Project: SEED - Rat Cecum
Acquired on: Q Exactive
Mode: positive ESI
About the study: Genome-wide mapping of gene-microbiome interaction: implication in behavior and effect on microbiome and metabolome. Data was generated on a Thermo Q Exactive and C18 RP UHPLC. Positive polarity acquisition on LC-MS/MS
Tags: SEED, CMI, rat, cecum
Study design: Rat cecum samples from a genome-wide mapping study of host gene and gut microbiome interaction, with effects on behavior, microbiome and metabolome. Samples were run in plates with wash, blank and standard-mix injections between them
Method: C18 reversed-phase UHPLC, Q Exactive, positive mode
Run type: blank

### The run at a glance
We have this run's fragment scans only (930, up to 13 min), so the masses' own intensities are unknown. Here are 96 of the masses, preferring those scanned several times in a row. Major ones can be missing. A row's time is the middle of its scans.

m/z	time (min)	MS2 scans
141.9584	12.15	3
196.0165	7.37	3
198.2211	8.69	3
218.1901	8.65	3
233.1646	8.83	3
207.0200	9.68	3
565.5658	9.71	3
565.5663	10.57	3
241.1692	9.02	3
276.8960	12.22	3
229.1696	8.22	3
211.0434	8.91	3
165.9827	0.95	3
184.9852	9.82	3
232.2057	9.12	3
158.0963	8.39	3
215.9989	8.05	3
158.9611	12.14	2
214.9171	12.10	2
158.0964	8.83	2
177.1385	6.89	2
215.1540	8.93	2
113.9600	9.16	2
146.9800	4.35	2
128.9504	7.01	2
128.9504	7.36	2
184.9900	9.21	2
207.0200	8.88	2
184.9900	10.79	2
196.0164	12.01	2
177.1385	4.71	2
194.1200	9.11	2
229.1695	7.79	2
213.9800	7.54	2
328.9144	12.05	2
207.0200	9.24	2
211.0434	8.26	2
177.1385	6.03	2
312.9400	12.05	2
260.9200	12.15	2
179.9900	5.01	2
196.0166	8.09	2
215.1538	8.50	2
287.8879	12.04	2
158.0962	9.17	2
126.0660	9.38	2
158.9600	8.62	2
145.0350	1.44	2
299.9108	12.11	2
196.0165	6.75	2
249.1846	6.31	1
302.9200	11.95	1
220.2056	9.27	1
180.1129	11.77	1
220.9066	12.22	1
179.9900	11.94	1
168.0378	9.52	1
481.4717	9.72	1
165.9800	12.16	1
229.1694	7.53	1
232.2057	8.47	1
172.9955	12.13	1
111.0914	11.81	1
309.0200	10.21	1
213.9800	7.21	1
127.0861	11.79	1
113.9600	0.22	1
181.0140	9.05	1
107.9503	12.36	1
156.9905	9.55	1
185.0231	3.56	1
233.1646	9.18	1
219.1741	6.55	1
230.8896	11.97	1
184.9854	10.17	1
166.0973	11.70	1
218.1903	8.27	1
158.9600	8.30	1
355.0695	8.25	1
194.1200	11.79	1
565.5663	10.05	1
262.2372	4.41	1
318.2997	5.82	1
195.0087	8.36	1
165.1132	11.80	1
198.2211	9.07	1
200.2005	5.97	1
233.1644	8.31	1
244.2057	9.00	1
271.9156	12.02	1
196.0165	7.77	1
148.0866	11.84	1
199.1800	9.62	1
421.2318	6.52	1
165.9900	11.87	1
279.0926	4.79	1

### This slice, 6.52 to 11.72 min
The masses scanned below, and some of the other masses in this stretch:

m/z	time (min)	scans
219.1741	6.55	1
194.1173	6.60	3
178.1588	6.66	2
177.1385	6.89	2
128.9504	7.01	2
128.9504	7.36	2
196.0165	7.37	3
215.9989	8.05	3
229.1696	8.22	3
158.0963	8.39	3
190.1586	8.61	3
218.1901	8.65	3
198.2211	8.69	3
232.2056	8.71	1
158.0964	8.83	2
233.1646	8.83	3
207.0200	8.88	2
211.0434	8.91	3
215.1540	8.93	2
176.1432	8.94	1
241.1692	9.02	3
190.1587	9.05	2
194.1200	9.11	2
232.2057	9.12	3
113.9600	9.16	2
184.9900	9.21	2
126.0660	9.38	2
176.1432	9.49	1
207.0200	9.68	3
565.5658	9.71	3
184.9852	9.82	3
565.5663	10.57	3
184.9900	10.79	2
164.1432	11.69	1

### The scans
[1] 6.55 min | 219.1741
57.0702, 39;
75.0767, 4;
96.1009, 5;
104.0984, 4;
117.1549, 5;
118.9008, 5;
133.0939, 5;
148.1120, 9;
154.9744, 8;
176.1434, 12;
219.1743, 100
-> Ion formula C15H23O+; adduct and structure open. A better scan would help confirm this.

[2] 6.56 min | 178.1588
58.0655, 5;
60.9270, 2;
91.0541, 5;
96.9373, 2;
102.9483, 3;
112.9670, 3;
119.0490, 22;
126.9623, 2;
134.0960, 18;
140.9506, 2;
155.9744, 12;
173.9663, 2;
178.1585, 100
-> Best ion formula, uncertain: C12H20N+.

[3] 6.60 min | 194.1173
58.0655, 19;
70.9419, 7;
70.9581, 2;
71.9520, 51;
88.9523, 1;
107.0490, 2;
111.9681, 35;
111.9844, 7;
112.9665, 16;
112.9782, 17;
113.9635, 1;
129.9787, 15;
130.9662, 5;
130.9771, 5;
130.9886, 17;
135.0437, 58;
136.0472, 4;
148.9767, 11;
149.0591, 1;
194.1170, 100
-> C11H16NO2+; most likely C11H16NO2 as [M]+. No structure assigned.

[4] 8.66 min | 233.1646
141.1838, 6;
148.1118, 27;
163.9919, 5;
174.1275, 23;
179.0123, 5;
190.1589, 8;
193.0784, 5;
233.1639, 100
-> Ion formula C14H21N2O+; adduct and structure open.
Peak formulas, by exact mass: m/z 233.1639 C14H21N2O+ precursor; m/z 190.1589 C13H20N+ loss of HNCO; m/z 174.1275 C12H16N+ loss of C2H5NO; m/z 148.1118 C10H14N+ loss of C4H7NO

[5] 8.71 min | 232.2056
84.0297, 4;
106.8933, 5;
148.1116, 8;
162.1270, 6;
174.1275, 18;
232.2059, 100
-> C16H26N+; most likely C16H25N as [M+H]+. No structure assigned.
Peak formulas, by exact mass: m/z 232.2059 C16H26N+ precursor; m/z 174.1275 C12H16N+ loss of C4H10; m/z 162.1270 C11H16N+ loss of C5H10; m/z 148.1116 C10H14N+ loss of C6H12

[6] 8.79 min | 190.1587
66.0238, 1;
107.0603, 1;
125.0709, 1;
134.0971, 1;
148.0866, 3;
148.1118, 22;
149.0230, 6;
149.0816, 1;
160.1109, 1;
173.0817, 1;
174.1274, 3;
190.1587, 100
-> Ion formula C13H20N+; adduct and structure open.
Peak formulas, by exact mass: m/z 190.1587 C13H20N+ precursor; m/z 174.1274 C12H16N+ loss of CH4; m/z 148.1118 C10H14N+ loss of C3H6; m/z 134.0971 C9H12N+ loss of C4H8

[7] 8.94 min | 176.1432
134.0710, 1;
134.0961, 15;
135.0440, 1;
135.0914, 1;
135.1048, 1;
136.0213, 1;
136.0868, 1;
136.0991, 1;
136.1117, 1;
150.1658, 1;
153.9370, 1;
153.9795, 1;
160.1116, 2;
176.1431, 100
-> Ion formula C12H18N+; adduct and structure open.
Peak formulas, by exact mass: m/z 176.1431 C12H18N+ precursor; m/z 160.1116 C11H14N+ loss of CH4; m/z 134.0961 C9H12N+ loss of C3H6

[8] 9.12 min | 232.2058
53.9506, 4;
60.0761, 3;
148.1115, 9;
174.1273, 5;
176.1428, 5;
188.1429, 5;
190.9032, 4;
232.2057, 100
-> Ion formula C16H26N+; adduct and structure open.
Peak formulas, by exact mass: m/z 232.2057 C16H26N+ precursor; m/z 188.1429 C13H18N+ loss of C3H8; m/z 176.1428 C12H18N+ loss of C4H8; m/z 174.1273 C12H16N+ loss of C4H10; m/z 148.1115 C10H14N+ loss of C6H12
Chance of each structure for C16H25N [M+H]+: N-(3,7-dimethyloct-7-enyl)aniline, C=C(C)CCCC(C)CCNc1ccccc1 (8%); N-ethyl-N-(3-methylbut-3-enyl)-3-propan-2-ylaniline, C=C(C)CCN(CC)c1cccc(C(C)C)c1 (5%); something else (87%)

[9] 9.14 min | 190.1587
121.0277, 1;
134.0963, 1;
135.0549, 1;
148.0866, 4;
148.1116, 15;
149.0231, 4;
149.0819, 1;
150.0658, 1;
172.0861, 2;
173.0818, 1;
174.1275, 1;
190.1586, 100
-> Ion formula C13H20N+; adduct and structure open.
Peak formulas, by exact mass: m/z 190.1586 C13H20N+ precursor; m/z 174.1275 C12H16N+ loss of CH4; m/z 148.1116 C10H14N+ loss of C3H6; m/z 134.0963 C9H12N+ loss of C4H8

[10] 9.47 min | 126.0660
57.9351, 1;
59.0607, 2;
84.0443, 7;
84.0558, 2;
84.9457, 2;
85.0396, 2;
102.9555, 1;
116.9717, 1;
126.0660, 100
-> Ion formula C5H8N3O+; adduct and structure open.
Peak formulas, by exact mass: m/z 126.0660 C5H8N3O+ precursor; m/z 85.0396 C3H5N2O+ loss of C2H3N; m/z 84.0558 C3H6N3+ loss of C2H2O; m/z 84.0443 C4H6NO+ loss of CH2N2; m/z 59.0607 C2H7N2+ loss of C3HNO

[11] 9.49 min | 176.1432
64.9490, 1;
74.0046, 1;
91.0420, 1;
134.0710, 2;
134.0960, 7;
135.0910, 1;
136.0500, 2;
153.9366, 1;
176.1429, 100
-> Ion formula C12H18N+; adduct and structure open.
Peak formulas, by exact mass: m/z 176.1429 C12H18N+ precursor; m/z 134.0960 C9H12N+ loss of C3H6; m/z 91.0420 C6H5N+•

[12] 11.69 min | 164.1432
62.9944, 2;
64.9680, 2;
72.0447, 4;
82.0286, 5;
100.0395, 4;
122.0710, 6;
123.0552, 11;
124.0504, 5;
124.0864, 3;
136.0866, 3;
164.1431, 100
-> Best ion formula, uncertain: C11H18N+. A better scan would help confirm this.

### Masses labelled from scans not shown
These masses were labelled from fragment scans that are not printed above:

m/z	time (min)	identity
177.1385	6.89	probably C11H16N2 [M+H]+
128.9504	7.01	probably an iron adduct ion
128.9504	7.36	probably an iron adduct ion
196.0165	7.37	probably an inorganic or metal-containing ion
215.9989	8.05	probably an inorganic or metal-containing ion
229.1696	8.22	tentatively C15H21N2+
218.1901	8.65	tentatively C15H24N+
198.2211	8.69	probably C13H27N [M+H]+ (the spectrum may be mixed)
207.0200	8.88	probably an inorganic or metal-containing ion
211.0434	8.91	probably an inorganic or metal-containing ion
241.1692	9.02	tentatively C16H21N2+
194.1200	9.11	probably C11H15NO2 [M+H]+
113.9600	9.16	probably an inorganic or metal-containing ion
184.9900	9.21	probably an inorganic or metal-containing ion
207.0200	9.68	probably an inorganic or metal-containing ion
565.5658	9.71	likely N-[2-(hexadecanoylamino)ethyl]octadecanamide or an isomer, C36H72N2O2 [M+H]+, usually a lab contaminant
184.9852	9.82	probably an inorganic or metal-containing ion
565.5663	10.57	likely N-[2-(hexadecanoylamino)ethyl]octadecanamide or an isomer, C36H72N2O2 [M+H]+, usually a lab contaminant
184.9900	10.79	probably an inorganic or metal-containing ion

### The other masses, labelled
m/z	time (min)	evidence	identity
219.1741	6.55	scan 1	probably C15H23O+
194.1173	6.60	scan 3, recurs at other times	probably C11H16NO2 [M]+ (perhaps background, or a peak's tail)
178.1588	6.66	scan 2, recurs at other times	tentatively C12H20N+ (perhaps background, or a peak's tail)
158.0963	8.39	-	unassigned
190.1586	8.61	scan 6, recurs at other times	C13H20N+ (perhaps background, or a peak's tail)
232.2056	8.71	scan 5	probably C16H25N [M+H]+
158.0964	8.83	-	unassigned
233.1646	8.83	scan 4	C14H21N2O+
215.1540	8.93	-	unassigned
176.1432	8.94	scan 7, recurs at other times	C12H18N+ (perhaps background, or a peak's tail)
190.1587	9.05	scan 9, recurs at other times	C13H20N+ (perhaps background, or a peak's tail)
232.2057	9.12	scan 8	C16H26N+
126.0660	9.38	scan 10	C5H8N3O+
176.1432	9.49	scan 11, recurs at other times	C12H18N+ (perhaps background, or a peak's tail)
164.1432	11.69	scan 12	tentatively C11H18N+